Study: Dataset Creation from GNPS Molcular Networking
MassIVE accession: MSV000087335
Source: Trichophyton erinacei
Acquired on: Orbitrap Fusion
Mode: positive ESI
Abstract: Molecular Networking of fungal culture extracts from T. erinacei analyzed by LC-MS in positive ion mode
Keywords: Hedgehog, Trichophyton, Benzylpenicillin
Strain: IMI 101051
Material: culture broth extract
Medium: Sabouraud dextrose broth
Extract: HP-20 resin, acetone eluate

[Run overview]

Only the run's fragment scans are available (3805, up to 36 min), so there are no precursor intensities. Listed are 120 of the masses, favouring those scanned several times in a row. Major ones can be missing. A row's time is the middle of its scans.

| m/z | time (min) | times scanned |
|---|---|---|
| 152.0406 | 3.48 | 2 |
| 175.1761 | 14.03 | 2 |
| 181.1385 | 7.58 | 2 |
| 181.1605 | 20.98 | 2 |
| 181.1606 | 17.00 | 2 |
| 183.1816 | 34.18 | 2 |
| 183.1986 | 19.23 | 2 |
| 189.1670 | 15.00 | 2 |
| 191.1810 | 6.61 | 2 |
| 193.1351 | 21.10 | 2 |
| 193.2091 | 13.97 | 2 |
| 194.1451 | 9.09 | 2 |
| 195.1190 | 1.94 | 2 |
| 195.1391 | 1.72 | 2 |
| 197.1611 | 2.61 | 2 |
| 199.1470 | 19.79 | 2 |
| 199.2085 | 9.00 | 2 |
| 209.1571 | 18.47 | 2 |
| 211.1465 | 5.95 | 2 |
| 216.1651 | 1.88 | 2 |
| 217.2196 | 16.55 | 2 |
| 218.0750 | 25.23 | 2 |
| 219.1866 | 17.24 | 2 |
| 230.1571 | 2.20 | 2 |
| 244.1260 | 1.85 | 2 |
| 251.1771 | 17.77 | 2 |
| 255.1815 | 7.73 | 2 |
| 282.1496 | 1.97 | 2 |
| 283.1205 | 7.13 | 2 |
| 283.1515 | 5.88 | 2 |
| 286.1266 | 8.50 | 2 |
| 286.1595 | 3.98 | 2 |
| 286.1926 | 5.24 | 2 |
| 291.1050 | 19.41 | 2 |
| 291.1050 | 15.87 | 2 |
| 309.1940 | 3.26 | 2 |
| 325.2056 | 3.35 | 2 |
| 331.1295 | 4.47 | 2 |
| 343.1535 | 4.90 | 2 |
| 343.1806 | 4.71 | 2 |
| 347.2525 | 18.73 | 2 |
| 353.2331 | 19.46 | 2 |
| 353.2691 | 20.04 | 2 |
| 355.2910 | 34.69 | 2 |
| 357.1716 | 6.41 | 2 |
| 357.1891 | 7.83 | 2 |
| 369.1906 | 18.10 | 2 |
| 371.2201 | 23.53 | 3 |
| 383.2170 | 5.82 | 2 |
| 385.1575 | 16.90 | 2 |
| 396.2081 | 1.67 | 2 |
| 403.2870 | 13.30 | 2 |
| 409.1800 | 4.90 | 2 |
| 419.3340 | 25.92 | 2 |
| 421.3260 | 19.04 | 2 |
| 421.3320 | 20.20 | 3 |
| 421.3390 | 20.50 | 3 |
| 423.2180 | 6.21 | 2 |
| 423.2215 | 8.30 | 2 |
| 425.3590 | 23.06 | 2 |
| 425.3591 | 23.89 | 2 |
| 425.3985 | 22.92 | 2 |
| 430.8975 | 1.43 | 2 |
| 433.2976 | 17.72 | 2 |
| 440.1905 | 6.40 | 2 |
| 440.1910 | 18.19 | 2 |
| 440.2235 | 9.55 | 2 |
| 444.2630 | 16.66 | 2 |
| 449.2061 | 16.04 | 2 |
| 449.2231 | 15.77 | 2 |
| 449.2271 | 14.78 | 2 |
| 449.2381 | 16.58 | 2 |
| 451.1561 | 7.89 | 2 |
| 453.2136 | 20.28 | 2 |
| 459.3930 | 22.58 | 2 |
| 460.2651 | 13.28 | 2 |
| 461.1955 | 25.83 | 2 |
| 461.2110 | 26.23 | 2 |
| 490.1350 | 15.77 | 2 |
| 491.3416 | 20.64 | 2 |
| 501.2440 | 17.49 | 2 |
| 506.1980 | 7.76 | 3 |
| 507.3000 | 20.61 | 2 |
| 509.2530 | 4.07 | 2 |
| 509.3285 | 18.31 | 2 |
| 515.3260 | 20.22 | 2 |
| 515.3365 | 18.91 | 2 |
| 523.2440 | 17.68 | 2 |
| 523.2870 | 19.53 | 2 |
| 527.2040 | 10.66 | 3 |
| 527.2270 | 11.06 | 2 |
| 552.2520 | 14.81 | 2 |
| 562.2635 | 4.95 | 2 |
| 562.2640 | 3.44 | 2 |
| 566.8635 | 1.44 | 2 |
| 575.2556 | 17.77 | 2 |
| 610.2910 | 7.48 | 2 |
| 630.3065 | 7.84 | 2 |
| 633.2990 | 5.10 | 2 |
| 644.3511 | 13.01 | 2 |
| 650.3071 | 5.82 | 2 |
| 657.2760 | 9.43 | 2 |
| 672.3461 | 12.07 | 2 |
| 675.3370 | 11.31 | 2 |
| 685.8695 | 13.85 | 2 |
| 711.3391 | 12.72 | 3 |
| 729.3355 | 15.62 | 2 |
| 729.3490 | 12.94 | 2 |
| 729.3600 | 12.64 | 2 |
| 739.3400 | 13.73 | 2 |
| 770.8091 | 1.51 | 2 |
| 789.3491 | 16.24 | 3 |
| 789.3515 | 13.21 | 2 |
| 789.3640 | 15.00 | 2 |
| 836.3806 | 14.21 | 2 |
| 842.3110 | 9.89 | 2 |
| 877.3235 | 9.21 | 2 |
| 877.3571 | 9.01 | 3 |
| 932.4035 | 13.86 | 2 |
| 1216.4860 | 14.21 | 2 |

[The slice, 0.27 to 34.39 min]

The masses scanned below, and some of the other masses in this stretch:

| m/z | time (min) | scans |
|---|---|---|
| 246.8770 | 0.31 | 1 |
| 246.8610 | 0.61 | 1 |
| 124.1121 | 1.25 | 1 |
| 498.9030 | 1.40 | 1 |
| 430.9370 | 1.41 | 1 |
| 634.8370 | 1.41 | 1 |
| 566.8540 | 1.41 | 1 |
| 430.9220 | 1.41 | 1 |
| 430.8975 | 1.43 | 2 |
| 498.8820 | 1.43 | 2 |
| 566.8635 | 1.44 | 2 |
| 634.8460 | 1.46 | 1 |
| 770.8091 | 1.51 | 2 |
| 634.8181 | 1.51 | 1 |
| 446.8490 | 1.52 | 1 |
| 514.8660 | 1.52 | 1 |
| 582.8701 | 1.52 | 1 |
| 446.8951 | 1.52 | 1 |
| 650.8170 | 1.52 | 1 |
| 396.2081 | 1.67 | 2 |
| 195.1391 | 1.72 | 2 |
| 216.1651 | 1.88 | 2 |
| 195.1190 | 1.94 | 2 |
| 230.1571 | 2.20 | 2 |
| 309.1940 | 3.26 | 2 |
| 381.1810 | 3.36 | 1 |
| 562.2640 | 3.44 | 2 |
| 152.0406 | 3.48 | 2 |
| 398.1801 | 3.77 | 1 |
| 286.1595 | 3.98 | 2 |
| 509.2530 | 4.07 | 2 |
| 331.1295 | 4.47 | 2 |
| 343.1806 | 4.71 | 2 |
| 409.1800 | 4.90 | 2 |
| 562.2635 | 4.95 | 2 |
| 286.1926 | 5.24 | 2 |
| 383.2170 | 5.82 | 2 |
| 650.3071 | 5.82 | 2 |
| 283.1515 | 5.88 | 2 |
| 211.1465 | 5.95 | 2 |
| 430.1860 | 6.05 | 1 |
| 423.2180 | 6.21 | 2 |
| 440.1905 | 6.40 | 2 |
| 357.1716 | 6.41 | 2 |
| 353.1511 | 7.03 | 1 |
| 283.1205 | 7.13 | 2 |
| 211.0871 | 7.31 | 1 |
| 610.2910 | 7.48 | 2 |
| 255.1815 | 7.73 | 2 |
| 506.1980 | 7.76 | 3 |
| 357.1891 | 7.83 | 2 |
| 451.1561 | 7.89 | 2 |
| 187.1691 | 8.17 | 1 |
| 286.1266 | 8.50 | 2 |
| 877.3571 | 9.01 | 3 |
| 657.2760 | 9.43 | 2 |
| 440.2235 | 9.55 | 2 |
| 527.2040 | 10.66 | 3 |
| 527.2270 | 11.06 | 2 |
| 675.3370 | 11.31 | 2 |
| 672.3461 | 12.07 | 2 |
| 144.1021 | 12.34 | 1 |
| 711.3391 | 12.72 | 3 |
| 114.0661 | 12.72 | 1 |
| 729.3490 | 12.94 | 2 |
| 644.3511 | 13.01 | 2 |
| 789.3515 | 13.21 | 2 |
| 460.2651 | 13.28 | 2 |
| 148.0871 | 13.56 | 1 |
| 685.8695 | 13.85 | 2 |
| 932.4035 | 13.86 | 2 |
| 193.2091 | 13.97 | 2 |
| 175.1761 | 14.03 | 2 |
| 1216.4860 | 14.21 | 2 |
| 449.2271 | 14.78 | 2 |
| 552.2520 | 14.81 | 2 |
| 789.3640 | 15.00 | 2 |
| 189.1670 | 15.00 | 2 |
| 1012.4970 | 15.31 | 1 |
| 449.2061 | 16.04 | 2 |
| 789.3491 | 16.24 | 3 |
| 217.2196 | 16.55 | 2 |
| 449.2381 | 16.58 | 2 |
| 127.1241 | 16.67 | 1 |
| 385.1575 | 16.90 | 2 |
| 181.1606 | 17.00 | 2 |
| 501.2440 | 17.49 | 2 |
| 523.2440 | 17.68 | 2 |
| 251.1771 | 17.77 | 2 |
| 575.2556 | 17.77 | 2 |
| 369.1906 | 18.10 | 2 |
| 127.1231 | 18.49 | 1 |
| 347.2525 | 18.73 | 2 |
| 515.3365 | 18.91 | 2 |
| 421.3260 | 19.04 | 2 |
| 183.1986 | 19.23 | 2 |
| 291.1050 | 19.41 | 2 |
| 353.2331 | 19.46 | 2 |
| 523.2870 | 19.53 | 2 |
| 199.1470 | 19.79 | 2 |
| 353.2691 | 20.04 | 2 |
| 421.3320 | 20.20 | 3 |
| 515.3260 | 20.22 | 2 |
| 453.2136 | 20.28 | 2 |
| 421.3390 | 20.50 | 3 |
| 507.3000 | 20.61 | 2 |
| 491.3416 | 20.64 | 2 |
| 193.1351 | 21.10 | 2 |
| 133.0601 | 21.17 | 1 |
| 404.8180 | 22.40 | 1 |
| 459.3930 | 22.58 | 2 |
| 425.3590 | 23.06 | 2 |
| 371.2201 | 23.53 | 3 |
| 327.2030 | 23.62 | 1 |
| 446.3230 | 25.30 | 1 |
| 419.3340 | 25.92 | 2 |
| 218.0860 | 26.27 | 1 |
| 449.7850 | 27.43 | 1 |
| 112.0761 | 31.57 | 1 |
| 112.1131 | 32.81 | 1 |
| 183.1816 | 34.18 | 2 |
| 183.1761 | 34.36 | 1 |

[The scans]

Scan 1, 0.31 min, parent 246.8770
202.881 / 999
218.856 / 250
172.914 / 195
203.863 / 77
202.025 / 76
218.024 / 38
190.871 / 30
Reads as inorganic or metal-containing ion.

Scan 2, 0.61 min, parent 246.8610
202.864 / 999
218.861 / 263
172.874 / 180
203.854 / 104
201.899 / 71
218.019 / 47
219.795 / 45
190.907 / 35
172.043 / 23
Reads as inorganic or metal-containing ion.

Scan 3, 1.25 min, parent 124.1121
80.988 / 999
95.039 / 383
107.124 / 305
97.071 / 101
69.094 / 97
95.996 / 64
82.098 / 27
Ion formula probably C8H14N+. Some main peaks are unassigned, so the spectrum may be mixed.

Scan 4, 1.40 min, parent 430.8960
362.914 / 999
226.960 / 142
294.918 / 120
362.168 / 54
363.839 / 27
Reads as inorganic or metal-containing ion.

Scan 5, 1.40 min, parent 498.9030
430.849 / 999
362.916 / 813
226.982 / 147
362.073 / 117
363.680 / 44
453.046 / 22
Reads as salt cluster ion.

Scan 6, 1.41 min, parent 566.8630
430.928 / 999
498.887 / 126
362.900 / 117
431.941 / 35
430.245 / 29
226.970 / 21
Reads as inorganic or metal-containing ion.

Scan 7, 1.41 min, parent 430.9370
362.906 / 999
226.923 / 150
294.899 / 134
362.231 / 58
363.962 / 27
Reads as inorganic or metal-containing ion.

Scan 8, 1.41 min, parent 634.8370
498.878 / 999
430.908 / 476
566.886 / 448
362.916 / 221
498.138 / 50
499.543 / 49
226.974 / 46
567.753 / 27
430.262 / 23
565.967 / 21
Reads as inorganic or metal-containing ion.

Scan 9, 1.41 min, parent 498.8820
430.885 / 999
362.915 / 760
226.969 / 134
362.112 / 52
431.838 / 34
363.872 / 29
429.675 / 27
Reads as inorganic or metal-containing ion.

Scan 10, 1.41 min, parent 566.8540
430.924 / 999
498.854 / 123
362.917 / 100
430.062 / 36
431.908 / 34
Reads as inorganic or metal-containing ion.

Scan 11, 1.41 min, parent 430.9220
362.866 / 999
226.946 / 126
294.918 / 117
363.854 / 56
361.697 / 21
Reads as inorganic or metal-containing ion.

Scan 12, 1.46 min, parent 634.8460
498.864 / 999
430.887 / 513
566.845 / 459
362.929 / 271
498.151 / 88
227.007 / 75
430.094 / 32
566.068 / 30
Reads as inorganic or metal-containing ion.

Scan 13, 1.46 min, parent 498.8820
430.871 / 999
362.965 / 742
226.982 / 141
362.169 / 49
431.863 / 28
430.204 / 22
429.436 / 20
Reads as inorganic or metal-containing ion.

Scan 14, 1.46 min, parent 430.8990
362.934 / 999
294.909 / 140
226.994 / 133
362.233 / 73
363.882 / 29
Reads as inorganic or metal-containing ion.

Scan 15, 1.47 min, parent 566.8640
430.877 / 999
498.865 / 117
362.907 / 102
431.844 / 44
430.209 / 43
Reads as inorganic or metal-containing ion.

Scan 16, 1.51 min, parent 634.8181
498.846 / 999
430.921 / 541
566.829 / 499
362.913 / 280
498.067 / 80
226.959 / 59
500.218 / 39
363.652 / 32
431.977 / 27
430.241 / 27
Reads as inorganic or metal-containing ion.

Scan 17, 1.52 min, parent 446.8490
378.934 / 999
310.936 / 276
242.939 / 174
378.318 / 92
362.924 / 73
Reads as inorganic or metal-containing ion.

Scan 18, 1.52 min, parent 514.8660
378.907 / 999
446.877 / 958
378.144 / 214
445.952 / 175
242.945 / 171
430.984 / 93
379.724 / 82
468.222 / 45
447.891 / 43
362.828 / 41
Reads as inorganic or metal-containing ion.

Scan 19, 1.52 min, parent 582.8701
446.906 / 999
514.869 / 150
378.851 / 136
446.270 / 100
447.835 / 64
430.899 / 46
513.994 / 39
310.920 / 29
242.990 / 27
Reads as inorganic or metal-containing ion.

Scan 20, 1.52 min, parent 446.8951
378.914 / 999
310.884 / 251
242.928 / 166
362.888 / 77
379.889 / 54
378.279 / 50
Reads as inorganic or metal-containing ion.

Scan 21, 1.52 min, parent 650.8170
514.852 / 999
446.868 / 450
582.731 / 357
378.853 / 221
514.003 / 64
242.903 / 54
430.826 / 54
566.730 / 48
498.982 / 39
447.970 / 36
Reads as inorganic or metal-containing ion.

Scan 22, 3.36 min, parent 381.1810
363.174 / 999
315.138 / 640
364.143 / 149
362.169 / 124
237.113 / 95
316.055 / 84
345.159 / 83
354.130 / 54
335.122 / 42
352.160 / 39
Ion formula probably C22H25N2O4+.

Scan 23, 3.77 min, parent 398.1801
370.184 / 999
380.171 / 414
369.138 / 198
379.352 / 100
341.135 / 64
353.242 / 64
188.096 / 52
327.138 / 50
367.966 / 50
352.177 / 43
Ion formula probably C19H28NO8+.
Peak formulas, by exact mass:
352.177 C18H26NO6+ (loss of CH2O2)
370.184 C18H28NO7+ (loss of CO)
380.171 C19H26NO7+ (loss of H2O)

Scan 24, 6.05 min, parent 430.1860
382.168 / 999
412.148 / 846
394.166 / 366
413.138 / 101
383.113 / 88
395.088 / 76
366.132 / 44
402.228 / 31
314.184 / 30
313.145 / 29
Ion formula probably C23H28NO7+.
Peak formulas, by exact mass:
366.132 C21H20NO5+
382.168 C22H24NO5+ (loss of CH4O2)
394.166 C23H24NO5+ (loss of 2 H2O)

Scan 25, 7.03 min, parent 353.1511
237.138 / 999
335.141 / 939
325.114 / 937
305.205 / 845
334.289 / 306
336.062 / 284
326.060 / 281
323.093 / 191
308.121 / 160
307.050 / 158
Ion C20H21N2O4+, likely [M+H]+ of C20H20N2O4; structure open. Some main peaks are unassigned, so the spectrum may be mixed.

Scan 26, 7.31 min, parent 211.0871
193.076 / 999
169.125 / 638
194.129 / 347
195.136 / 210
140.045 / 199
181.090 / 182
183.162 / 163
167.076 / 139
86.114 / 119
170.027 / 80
Ion formula probably C13H11N2O+. Some main peaks are unassigned, so the spectrum may be mixed.

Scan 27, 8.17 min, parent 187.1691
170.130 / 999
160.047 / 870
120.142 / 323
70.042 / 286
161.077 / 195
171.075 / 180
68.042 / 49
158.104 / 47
Ion formula probably C11H23O2+. Some main peaks are unassigned, so the spectrum may be mixed.

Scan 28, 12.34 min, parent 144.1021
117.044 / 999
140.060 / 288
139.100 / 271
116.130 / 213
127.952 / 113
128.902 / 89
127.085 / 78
Ion formula probably C7H14NO2+. Some main peaks are unassigned, so the spectrum may be mixed.

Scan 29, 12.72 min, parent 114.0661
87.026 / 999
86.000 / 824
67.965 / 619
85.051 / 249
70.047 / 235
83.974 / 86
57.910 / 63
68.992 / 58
Ion formula probably C4H8N3O+. Some main peaks are unassigned, so the spectrum may be mixed.

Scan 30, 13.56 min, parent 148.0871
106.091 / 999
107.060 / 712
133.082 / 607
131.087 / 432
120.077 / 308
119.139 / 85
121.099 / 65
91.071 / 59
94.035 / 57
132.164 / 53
Ion formula probably C8H10N3+. The call may need more than this one scan. Some main peaks are unassigned, so the spectrum may be mixed.

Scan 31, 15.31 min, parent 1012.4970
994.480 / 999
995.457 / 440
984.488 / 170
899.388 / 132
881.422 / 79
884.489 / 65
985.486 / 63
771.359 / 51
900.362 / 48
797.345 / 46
Ion formula probably C44H66N15O13+.
Structure candidates for C44H65N15O13 [M+H]+, most likely first:
20% CC(=O)NC(Cc1cnc[nH]1)C(=O)NC(Cc1c[nH]c2ccccc12)C(=O)NC(CCCN=C(N)N)C(=O)NCC(=O)NC(CC(C)C)C(=O)NC(CC(=O)O)C(=O)NC(C(=O)NC(CO)C(N)=O)C(C)O
80% none of these
Peak formulas, by exact mass:
899.388 C41H51N14O10+
900.362 C36H50N15O13+
985.486 C43H65N14O13+ (loss of HCN)
994.480 C44H64N15O12+ (loss of H2O)

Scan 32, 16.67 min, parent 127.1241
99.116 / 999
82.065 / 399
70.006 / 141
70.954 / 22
Ion C7H15N2+, likely [M+H]+ of C7H14N2; structure open.

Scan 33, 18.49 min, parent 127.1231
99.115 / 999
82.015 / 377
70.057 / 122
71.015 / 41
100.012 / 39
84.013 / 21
Ion formula probably C7H15N2+. Some main peaks are unassigned, so the spectrum may be mixed.

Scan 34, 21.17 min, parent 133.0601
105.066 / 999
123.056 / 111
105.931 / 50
Ion C4H9N2O3+, likely [M+H]+ of C4H8N2O3; structure open. Class: Carboxylic acids and derivatives.
Peak formulas, by exact mass:
105.066 C3H9N2O2+ (loss of CO)

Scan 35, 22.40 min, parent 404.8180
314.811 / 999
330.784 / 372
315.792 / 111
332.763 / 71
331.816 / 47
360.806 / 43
Reads as inorganic or metal-containing ion.

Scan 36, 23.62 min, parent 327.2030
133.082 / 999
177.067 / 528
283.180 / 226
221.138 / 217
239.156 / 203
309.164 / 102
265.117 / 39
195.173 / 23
Ion formula C14H31O8+; adduct and structure open. Some main peaks are unassigned, so the spectrum may be mixed.

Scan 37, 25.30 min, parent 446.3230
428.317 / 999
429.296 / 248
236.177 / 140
Ion formula probably C27H44NO4+.
Peak formulas, by exact mass:
428.317 C27H42NO3+ (loss of H2O)
429.296 C27H41O4+ (loss of NH3)

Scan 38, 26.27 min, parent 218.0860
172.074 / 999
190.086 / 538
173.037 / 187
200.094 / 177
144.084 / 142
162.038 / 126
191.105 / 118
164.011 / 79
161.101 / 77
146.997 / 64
Ion formula probably C9H16NO3S+. Some main peaks are unassigned, so the spectrum may be mixed.

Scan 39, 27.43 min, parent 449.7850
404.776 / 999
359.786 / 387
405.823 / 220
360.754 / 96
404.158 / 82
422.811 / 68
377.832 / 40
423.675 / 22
Reads as inorganic or metal-containing ion.

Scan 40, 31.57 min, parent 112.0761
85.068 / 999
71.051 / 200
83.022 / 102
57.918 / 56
Ion formula probably C6H10NO+. Some main peaks are unassigned, so the spectrum may be mixed.

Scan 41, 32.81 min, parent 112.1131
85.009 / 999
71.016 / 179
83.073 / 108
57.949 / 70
Ion formula probably C7H14N+. Some main peaks are unassigned, so the spectrum may be mixed.

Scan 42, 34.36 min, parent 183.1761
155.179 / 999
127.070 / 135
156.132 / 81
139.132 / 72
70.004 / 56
Ion formula probably C12H23O+.
Peak formulas, by exact mass:
155.179 C11H23+ (loss of CO)

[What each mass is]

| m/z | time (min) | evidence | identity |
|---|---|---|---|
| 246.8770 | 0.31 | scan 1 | probably an inorganic or metal-containing ion |
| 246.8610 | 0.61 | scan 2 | probably an inorganic or metal-containing ion |
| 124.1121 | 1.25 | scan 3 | tentatively C8H14N+ (the spectrum may be mixed) |
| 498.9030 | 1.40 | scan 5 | probably a salt cluster ion |
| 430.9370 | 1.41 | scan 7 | probably an inorganic or metal-containing ion |
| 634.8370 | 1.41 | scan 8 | probably an inorganic or metal-containing ion |
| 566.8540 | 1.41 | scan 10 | probably an inorganic or metal-containing ion |
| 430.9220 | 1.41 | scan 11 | probably an inorganic or metal-containing ion |
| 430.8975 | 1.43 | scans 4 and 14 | probably an inorganic or metal-containing ion |
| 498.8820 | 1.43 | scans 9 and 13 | probably an inorganic or metal-containing ion |
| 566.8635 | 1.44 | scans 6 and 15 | probably an inorganic or metal-containing ion |
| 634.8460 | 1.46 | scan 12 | probably an inorganic or metal-containing ion |
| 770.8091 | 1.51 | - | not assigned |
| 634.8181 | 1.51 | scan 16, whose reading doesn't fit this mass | not assigned |
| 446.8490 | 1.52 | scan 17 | probably an inorganic or metal-containing ion |
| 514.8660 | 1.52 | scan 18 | probably an inorganic or metal-containing ion |
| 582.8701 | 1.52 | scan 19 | probably an inorganic or metal-containing ion |
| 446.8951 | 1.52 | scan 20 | probably an inorganic or metal-containing ion |
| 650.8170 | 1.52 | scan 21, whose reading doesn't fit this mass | not assigned |
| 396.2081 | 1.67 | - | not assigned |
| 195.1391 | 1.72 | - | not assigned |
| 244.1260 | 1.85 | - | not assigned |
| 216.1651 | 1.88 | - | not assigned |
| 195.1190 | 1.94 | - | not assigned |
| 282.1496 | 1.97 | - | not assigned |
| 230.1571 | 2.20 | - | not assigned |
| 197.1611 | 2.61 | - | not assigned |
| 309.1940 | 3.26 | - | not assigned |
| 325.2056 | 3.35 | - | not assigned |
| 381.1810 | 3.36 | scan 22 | tentatively C22H25N2O4+ |
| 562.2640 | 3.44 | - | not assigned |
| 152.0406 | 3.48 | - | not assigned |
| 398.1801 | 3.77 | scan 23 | tentatively C19H28NO8+ |
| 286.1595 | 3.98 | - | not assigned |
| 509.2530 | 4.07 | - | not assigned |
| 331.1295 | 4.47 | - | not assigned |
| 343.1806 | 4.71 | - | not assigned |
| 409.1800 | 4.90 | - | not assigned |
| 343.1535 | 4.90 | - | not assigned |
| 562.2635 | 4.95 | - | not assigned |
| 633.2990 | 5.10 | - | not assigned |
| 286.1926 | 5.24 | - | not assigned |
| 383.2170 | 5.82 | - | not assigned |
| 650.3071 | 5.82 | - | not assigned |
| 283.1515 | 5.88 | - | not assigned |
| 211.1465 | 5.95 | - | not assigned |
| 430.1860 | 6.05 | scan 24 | tentatively C23H28NO7+ |
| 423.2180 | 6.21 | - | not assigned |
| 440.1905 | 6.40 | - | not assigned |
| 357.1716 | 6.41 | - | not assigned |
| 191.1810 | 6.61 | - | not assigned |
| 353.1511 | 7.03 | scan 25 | probably C20H20N2O4 [M+H]+ (the spectrum may be mixed) |
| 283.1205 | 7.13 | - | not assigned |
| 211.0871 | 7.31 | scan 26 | tentatively C13H11N2O+ (the spectrum may be mixed) |
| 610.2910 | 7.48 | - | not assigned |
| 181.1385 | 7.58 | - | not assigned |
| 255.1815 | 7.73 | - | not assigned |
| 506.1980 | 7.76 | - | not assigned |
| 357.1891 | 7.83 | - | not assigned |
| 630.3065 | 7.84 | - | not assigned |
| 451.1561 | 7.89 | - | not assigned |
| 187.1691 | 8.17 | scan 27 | tentatively C11H23O2+ (the spectrum may be mixed) |
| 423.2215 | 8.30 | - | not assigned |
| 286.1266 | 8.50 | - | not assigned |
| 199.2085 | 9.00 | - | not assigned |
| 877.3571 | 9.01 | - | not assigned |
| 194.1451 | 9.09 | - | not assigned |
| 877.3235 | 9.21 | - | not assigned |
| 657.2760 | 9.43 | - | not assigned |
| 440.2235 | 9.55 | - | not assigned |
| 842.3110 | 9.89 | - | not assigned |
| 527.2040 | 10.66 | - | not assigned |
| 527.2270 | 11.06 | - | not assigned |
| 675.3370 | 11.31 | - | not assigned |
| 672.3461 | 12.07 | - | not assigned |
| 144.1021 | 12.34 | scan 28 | tentatively C7H14NO2+ (the spectrum may be mixed) |
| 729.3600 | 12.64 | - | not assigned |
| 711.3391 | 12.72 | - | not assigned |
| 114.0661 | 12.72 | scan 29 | tentatively C4H8N3O+ (the spectrum may be mixed) |
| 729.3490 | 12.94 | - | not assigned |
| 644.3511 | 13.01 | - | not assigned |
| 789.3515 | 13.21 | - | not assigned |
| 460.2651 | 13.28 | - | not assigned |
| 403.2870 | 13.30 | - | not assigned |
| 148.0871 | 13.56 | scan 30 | tentatively C8H10N3+ (the spectrum may be mixed) |
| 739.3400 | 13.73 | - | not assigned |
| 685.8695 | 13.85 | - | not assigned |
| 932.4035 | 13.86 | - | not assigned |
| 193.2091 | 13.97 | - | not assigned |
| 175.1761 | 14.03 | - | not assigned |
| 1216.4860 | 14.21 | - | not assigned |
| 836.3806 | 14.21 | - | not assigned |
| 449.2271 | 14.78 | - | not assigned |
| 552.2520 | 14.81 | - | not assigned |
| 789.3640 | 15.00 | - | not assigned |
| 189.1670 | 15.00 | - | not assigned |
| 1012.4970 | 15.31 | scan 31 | tentatively C44H66N15O13+ |
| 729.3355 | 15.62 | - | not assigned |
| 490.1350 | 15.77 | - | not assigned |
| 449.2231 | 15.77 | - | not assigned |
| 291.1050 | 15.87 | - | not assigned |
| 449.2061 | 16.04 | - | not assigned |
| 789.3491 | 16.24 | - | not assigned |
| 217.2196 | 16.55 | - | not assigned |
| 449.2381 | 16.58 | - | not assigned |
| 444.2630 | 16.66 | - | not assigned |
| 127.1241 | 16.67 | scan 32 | probably C7H14N2 [M+H]+ |
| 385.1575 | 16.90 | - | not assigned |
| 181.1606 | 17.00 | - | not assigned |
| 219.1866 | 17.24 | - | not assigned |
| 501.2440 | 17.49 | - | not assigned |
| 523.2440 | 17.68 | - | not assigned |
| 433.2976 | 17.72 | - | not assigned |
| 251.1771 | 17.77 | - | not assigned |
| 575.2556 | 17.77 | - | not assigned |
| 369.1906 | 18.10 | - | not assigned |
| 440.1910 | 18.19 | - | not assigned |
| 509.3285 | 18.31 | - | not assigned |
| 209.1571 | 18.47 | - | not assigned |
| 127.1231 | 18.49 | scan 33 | tentatively C7H15N2+ (the spectrum may be mixed) |
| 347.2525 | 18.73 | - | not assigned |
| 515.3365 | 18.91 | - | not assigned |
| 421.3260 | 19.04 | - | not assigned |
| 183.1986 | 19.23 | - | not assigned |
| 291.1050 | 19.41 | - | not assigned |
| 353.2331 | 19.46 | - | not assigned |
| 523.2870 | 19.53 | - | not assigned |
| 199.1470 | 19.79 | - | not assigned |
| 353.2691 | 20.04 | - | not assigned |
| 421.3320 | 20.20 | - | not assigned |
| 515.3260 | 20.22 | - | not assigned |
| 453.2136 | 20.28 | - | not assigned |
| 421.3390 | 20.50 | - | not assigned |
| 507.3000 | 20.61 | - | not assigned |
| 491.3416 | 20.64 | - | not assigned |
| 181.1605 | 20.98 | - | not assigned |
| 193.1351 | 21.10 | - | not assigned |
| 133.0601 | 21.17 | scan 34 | probably C4H8N2O3 [M+H]+ |
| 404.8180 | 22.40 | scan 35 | probably an inorganic or metal-containing ion |
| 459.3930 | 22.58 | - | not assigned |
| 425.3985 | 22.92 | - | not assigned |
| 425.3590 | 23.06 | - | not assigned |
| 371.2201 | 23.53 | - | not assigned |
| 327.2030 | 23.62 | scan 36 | probably C14H31O8+ (the spectrum may be mixed) |
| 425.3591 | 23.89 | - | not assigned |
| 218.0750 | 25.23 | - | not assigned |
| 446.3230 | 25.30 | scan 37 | tentatively C27H44NO4+ |
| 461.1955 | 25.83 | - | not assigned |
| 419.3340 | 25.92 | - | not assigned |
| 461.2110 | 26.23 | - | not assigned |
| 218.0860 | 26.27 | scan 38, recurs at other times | tentatively C9H16NO3S+ (the spectrum may be mixed) (perhaps background, or a peak's tail) |
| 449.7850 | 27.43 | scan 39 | probably an inorganic or metal-containing ion |
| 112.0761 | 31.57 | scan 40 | tentatively C6H10NO+ (the spectrum may be mixed) |
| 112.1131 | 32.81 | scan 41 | tentatively C7H14N+ (the spectrum may be mixed) |
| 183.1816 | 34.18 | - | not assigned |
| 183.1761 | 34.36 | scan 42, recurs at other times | tentatively C12H23O+ (perhaps background, or a peak's tail) |
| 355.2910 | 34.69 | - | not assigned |